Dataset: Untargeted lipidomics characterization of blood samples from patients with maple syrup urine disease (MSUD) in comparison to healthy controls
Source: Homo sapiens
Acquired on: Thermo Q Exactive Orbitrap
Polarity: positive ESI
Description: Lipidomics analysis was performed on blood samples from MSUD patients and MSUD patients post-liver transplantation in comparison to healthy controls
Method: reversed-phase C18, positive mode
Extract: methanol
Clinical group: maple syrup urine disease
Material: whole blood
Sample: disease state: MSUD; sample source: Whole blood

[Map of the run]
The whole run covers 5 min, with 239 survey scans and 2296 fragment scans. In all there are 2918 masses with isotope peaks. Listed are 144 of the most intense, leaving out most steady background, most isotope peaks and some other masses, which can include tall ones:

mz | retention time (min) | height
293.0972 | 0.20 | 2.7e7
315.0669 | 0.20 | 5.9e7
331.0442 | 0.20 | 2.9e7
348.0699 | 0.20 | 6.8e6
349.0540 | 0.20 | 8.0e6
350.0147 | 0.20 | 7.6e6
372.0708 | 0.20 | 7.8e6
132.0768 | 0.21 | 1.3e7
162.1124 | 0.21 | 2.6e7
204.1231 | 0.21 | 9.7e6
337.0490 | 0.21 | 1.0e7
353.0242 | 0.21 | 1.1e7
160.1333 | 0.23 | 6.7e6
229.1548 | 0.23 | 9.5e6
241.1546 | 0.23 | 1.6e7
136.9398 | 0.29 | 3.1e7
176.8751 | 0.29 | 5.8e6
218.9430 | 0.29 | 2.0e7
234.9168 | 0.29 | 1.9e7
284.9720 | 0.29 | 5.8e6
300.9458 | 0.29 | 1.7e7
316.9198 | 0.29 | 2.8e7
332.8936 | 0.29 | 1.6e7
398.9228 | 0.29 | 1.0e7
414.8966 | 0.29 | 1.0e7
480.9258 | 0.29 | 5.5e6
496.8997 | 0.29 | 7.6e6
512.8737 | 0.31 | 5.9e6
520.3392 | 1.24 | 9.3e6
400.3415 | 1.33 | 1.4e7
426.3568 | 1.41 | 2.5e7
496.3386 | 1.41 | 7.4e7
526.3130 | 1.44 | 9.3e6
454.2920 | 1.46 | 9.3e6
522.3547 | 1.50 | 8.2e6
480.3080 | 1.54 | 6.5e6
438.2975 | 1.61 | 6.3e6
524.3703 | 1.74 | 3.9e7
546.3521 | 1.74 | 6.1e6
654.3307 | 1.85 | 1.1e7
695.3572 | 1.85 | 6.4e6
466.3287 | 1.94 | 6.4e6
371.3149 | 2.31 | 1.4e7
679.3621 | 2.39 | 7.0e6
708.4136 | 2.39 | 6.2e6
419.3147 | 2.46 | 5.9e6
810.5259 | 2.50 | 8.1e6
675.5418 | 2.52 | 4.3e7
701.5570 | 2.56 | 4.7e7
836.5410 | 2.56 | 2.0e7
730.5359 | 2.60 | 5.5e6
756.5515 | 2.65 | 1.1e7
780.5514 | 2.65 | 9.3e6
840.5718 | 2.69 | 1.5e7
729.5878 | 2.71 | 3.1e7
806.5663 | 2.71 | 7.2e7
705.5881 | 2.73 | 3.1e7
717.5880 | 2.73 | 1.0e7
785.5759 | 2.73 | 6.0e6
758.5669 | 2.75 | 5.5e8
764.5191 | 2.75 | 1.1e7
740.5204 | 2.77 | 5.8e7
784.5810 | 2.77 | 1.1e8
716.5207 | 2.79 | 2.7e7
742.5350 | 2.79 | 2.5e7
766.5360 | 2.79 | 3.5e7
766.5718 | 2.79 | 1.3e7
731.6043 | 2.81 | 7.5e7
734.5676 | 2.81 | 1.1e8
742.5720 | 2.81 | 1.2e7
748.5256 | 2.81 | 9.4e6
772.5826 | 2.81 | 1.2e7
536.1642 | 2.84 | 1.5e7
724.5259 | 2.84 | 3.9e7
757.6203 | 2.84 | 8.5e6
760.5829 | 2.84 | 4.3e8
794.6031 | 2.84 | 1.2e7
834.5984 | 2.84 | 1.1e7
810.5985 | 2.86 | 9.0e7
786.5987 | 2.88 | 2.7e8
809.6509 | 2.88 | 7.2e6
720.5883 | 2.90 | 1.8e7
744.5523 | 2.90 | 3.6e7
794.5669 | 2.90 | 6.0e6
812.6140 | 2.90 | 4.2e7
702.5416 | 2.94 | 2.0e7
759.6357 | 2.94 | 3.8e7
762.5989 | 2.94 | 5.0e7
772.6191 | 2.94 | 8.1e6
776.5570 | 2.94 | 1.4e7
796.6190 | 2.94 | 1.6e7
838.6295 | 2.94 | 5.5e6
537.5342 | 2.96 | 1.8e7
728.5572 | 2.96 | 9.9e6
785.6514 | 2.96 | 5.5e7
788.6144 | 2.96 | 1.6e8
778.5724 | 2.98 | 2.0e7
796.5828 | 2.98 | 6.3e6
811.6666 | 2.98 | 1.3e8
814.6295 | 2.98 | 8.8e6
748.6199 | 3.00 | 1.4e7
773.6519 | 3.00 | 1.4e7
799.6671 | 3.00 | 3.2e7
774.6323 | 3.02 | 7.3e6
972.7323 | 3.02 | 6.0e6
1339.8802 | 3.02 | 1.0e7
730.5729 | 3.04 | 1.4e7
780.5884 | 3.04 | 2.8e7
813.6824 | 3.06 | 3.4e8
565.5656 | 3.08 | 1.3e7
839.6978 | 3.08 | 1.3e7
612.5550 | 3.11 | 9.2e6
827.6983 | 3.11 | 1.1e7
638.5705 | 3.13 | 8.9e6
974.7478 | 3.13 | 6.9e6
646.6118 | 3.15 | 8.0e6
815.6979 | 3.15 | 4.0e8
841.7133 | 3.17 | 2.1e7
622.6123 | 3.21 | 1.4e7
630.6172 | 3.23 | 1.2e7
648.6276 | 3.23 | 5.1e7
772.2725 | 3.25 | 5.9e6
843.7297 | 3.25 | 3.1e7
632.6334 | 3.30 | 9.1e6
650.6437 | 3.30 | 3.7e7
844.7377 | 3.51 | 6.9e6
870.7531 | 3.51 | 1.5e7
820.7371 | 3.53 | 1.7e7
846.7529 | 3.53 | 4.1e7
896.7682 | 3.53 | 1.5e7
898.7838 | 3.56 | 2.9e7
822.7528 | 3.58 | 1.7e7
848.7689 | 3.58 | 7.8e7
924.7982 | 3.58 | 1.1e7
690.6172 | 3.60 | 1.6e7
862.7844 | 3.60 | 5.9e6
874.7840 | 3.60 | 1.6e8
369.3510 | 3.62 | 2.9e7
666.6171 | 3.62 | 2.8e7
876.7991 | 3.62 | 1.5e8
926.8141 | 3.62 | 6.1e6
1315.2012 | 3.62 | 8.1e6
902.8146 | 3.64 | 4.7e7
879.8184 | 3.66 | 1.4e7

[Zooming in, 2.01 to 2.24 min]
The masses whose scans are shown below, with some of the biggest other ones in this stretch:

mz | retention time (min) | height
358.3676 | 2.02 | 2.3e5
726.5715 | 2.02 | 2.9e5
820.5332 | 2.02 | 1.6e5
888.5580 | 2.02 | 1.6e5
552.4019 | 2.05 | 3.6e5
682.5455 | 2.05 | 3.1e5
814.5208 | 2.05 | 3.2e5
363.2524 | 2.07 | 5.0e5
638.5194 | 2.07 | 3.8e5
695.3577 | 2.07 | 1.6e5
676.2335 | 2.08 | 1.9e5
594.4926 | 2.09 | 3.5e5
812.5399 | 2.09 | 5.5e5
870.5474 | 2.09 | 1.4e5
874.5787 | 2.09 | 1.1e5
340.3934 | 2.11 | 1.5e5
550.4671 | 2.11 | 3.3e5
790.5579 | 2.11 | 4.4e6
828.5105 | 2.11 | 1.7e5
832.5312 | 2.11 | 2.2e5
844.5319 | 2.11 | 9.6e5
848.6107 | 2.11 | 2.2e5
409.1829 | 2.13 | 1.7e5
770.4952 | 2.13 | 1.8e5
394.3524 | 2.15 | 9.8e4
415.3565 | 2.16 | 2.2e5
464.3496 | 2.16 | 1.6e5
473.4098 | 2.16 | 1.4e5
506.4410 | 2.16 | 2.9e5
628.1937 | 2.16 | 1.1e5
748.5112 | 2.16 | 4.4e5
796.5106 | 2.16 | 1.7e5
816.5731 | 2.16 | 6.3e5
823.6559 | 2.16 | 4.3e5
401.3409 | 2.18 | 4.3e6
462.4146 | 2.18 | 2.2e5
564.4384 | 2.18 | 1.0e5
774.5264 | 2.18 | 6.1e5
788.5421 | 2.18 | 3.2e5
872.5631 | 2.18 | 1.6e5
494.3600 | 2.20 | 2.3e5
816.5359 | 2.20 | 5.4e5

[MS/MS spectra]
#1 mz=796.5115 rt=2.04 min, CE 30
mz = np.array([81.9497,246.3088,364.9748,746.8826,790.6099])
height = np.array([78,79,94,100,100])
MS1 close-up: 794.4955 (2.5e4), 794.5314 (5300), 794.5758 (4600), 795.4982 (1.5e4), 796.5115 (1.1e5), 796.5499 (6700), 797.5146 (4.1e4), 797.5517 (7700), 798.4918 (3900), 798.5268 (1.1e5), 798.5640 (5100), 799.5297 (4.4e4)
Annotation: Tentative composition C43H75NO10P+. A better scan would help confirm this. Some main peaks are unassigned, so the spectrum may be mixed.

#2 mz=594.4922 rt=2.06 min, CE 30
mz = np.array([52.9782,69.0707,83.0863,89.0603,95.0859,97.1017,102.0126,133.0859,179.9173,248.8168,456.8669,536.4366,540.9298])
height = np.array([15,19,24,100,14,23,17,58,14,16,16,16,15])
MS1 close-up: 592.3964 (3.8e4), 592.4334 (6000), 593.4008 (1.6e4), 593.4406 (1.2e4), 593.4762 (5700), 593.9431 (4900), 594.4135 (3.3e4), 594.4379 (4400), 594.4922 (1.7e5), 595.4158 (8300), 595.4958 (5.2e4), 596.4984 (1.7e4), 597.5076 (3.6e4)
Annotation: Tentatively CCCCCCCCC=CCCCCCCCCOCCOCCOCCOCCOCCOCCOCCO or a related isomer (C32H64O8, [M+NH4]+). Estimated probability 0.55. Likely class: Organooxygen compounds. A better scan would help confirm this.
Peak formulas, by exact mass: 69.0707 = C5H9+ | 83.0863 = C6H11+ | 95.0859 = C7H11+ | 97.1017 = C7H13+

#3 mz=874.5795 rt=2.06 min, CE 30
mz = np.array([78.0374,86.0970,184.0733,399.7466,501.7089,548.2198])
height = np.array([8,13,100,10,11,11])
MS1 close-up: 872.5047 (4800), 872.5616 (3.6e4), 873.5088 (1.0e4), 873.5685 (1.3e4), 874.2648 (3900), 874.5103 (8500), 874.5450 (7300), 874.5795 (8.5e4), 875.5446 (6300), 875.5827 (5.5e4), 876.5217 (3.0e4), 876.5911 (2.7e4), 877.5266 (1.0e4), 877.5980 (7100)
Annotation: Likely formula C46H84NO12P ([M+H]+, ion C46H85NO12P+). Estimated probability 0.72.
Structure candidates for C46H84NO12P [M+H]+, most likely first: CCCCCCCCC=CCCCCCCCC(=O)OCC(COP(=O)([O-])OCC[N+](C)(C)C)OC(=O)CCCC=CCC1C(O)CC(O)OC1C=CC(O)CCCCC, p=0.09 | CCCCCCCCCCCCCCCCCC(=O)OCC(COP(=O)([O-])OCC[N+](C)(C)C)OC(=O)CCCC=CCC1C2CC(OO2)C1C=CC(CCCCC)OO, p=0.03 | CCCCCCCCC=CCCCCCCCC(=O)OCC(COP(=O)([O-])OCC[N+](C)(C)C)OC(=O)CCCCC(=O)CC1C(O)CC(O)C1C=CC(O)CCCCC, p=0.03 | something else, p=0.85
Peak formulas, by exact mass: 86.0970 = C5H12N+ | 184.0733 = C5H15NO4P+

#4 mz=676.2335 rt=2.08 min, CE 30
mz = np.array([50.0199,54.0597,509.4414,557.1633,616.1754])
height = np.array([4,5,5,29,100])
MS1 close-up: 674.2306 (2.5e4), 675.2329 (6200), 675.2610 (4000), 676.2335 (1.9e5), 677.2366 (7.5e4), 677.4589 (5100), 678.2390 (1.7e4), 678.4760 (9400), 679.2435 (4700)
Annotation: Ranked ion formulas (unconfirmed): C43H34NO7+, score 0.25. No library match.

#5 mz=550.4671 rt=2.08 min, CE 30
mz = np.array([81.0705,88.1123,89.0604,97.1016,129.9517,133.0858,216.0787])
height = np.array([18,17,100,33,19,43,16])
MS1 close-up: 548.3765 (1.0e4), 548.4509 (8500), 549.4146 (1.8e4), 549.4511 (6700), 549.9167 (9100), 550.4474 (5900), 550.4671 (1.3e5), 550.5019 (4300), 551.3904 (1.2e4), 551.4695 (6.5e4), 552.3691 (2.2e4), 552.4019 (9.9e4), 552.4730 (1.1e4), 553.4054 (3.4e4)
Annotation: The ion is C30H64NO7+. Estimated probability 0.93. Likely class: Organooxygen compounds. A better scan would help confirm this.
Peak formulas, by exact mass: 81.0705 = C6H9+ | 97.1016 = C7H13+

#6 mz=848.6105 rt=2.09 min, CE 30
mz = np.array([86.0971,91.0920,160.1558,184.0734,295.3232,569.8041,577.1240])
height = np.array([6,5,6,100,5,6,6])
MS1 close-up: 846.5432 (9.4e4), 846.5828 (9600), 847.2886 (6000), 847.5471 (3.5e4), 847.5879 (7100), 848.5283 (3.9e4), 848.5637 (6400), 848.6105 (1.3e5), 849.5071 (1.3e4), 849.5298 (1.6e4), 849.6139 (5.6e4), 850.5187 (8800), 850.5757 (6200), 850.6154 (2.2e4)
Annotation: The ion is C49H87NO8P+. Estimated probability 0.95. Likely class: Glycerophospholipids. A better scan would help confirm this.
Peak formulas, by exact mass: 86.0971 = C5H12N+ | 184.0734 = C5H15NO4P+

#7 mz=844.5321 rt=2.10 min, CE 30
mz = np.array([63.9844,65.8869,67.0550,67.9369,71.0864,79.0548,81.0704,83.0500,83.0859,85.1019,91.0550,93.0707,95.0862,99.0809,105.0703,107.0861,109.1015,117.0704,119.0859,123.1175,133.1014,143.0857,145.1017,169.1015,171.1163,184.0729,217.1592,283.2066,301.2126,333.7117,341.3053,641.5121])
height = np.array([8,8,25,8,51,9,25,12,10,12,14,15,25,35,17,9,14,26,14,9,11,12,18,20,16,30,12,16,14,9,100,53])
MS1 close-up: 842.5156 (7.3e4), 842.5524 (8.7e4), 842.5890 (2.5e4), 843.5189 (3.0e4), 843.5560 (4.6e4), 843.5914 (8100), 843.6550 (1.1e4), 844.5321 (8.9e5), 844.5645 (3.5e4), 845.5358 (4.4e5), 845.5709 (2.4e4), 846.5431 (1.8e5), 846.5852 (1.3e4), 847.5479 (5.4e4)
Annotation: Tentative composition C44H79NO12P+. Estimated probability 0.77.
Peak formulas, by exact mass: 67.0550 = C5H7+ | 71.0864 = C5H11+ | 79.0548 = C6H7+ | 81.0704 = C6H9+ | 83.0500 = C5H7O+ | 83.0859 = C6H11+ | 85.1019 = C6H13+ | 91.0550 = C7H7+ | 93.0707 = C7H9+ | 95.0862 = C7H11+ | 99.0809 = C6H11O+ | 105.0703 = C8H9+ | 107.0861 = C8H11+ | 109.1015 = C8H13+ | 117.0704 = C9H9+ | 119.0859 = C9H11+ | 123.1175 = C9H15+ | 133.1014 = C10H13+ | 143.0857 = C11H11+ | 145.1017 = C11H13+ | 169.1015 = C13H13+ | 217.1592 = C15H21O+ | 283.2066 = C20H27O+ | 341.3053 = C21H41O3+ | 641.5121 = C34H74O8P+

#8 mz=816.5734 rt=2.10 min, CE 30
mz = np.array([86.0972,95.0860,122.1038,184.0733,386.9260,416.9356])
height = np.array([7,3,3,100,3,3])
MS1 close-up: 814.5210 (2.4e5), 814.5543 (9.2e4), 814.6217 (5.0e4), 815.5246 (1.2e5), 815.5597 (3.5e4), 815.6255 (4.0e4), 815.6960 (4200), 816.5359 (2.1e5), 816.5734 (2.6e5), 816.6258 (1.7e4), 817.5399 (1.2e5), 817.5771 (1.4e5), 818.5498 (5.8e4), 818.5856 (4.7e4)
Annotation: Probably PC 36:3;O2, C44H82NO10P, as [M+H]+. Estimated probability 0.78.
Peak formulas, by exact mass: 86.0972 = C5H12N+ | 184.0733 = C5H15NO4P+

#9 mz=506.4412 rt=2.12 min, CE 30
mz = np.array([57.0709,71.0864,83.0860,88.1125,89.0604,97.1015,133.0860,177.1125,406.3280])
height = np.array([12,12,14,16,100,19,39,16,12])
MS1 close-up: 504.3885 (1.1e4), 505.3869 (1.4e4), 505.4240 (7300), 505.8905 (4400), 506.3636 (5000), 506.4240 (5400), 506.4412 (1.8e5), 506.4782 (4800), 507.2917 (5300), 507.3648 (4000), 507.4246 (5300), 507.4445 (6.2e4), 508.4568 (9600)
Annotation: Tentative composition C28H60NO6+. Estimated probability 0.66.
Peak formulas, by exact mass: 57.0709 = C4H9+ | 71.0864 = C5H11+ | 83.0860 = C6H11+ | 97.1015 = C7H13+

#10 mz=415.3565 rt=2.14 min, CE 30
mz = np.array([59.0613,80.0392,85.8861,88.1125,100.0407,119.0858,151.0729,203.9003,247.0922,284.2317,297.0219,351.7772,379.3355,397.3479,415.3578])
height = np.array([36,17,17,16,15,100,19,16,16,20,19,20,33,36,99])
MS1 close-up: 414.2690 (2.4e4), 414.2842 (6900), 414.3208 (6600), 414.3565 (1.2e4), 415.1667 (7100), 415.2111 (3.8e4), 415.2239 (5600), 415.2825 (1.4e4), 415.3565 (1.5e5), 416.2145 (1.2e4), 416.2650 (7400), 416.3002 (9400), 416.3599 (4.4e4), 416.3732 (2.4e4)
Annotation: Tentative composition C28H47O2+.

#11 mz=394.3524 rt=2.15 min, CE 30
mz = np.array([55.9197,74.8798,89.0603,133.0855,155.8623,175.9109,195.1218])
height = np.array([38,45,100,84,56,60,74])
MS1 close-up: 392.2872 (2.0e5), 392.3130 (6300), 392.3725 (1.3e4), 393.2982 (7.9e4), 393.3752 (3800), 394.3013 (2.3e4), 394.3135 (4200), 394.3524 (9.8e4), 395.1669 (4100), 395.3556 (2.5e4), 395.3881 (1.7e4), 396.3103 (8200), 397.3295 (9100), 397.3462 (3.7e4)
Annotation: Tentative composition C21H48NO5+. A better scan would help confirm this.

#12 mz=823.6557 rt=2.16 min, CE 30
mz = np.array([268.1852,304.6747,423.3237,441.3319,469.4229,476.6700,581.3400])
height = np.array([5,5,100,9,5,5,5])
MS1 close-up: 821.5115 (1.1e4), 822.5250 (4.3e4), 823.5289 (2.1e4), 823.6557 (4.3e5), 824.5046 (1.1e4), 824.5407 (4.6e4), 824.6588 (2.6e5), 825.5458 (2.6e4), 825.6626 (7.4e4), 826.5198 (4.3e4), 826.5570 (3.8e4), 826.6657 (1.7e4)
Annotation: Tentative composition C54H88NaO4+. A better scan would help confirm this. Estimated probability 0.80.
Peak formulas, by exact mass: 423.3237 = C27H44NaO2+

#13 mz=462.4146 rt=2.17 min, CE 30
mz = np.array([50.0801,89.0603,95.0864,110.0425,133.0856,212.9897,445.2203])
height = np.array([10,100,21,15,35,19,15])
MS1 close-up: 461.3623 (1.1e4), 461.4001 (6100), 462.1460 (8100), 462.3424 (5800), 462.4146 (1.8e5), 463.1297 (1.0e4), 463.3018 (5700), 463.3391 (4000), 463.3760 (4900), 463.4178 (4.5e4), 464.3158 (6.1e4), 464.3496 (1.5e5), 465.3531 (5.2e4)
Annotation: Tentative composition C26H56NO5+. Estimated probability 0.61.
Structure candidates for C26H52O5 [M+NH4]+, most likely first: 2-[2-(2-decoxyethoxy)ethoxy]ethyl decanoate, CCCCCCCCCCOCCOCCOCCOC(=O)CCCCCCCCC, p=0.12 | 2-[2-(2-hydroxyethoxy)ethoxy]ethyl icosanoate, CCCCCCCCCCCCCCCCCCCC(=O)OCCOCCOCCO, p=0.05 | 2-[2-(2-tridecoxyethoxy)ethoxy]ethyl heptanoate, CCCCCCCCCCCCCOCCOCCOCCOC(=O)CCCCCC, p=0.05 | 2-[2-(2-octoxyethoxy)ethoxy]ethyl dodecanoate, CCCCCCCCCCCC(=O)OCCOCCOCCOCCCCCCCC, p=0.03 | something else, p=0.75
Peak formulas, by exact mass: 95.0864 = C7H11+

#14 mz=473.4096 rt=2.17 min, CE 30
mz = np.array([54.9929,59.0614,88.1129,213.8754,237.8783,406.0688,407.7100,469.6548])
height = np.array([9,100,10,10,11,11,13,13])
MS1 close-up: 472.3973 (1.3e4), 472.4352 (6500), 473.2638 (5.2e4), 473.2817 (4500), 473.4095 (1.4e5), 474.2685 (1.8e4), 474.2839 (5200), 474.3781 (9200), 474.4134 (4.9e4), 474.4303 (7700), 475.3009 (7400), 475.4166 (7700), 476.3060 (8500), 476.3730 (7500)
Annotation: Ranked ion formulas (unconfirmed): C30H53N2O2+, score 0.59. Top candidate: [M+H]+ of C30H52N2O2. If C30H53N2O2+: fragment formulas: 88.1129 C5H14N+, 59.0614 C2H7N2+. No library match.

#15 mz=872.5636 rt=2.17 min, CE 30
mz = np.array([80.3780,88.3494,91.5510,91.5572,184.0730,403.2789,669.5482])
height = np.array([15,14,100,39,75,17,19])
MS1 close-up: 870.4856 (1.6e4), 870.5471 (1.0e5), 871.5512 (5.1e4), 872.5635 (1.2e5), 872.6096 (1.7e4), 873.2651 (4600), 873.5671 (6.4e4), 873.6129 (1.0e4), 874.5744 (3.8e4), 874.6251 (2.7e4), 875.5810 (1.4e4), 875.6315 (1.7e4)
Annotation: Tentative composition C46H83NO12P+. Some main peaks are unassigned, so the spectrum may be mixed.

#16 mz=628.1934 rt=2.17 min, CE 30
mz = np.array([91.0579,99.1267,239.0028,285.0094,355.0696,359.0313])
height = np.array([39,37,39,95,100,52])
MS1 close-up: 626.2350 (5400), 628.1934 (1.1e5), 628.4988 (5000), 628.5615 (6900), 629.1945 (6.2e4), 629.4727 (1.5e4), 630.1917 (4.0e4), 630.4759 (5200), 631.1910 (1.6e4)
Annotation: Likely siloxane background ion. Estimated probability 0.95.

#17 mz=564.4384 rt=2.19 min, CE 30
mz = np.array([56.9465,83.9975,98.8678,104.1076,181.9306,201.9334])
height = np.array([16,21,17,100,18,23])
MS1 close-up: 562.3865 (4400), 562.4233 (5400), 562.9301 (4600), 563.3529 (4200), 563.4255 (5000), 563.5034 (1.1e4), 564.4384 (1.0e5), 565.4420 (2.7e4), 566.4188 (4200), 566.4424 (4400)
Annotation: Tentatively the lipid LPC O-22:1 (C30H62NO6P, [M+H]+). Estimated probability 0.55.
Peak formulas, by exact mass: 104.1076 = C5H14NO+

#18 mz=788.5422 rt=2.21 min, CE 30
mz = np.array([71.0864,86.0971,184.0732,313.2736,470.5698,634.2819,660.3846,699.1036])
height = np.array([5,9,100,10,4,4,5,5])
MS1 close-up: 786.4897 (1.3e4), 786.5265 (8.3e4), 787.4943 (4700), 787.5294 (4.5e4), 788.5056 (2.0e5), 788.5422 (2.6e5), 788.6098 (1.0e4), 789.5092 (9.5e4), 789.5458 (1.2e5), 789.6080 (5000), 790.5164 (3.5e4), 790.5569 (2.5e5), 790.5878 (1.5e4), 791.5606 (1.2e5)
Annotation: Probably PS 36:2, C42H78NO10P, as [M+H]+. Estimated probability 0.82.
Peak formulas, by exact mass: 71.0864 = C5H11+ | 86.0971 = C5H12N+ | 184.0732 = C5H15NO4P+ | 313.2736 = C19H37O3+

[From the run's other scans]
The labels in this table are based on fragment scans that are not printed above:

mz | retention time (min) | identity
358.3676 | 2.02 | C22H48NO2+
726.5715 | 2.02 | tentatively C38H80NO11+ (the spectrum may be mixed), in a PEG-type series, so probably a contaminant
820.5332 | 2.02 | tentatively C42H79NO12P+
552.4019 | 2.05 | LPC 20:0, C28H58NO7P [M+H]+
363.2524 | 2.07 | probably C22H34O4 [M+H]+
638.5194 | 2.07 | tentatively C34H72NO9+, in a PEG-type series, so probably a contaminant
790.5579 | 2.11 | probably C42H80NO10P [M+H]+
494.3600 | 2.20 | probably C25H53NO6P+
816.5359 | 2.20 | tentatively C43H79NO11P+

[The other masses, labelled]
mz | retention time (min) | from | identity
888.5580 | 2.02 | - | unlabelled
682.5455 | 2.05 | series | probably a PEG-type polymer or detergent, one of a series 44.026 Da apart in neutral mass
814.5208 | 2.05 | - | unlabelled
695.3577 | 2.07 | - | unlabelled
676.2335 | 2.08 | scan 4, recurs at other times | unlabelled (perhaps background, or a peak's tail)
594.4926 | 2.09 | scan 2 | tentatively CCCCCCCCC=CCCCCCCCCOCCOCCOCCOCCOCCOCCOCCO or an isomer, C32H64O8 [M+NH4]+, usually a lab contaminant
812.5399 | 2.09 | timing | probably [M+Na]+ of the molecule that gives 790.5579 (C42H80NO10P)
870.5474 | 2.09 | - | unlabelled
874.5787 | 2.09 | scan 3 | probably C46H84NO12P [M+H]+
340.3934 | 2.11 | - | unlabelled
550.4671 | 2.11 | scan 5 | probably C30H64NO7+, in a PEG-type series, so probably a contaminant
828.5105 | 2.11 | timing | probably [M+K]+ of the molecule that gives 790.5579 (C42H80NO10P)
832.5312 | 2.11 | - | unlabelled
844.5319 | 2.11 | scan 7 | tentatively C44H79NO12P+
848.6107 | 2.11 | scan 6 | probably C49H87NO8P+
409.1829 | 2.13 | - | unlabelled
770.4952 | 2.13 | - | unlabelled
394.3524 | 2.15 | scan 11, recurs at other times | tentatively C21H48NO5+ (perhaps background, or a peak's tail)
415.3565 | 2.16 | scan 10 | tentatively C28H47O2+
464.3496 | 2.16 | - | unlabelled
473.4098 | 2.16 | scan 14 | unlabelled
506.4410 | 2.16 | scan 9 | tentatively C28H60NO6+, in a PEG-type series, so probably a contaminant
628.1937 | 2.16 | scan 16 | probably a siloxane background ion
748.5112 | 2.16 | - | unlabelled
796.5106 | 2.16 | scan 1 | tentatively C43H75NO10P+ (the spectrum may be mixed)
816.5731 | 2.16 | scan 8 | likely PC 36:3;O2, C44H82NO10P [M+H]+
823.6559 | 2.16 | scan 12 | tentatively C54H88NaO4+
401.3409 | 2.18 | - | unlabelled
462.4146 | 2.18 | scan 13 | tentatively C26H56NO5+, in a PEG-type series, so probably a contaminant
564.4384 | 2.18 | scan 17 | tentatively LPC O-22:1, C30H62NO6P [M+H]+
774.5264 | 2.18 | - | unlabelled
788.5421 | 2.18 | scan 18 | likely PS 36:2, C42H78NO10P [M+H]+
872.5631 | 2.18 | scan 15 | tentatively C46H83NO12P+ (the spectrum may be mixed)

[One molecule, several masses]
- At 2.11 min, 3 masses probably come from one molecule, C42H80NO10P: 790.5579 [M+H]+, 812.5399 [M+Na]+ and 828.5105 [M+K]+.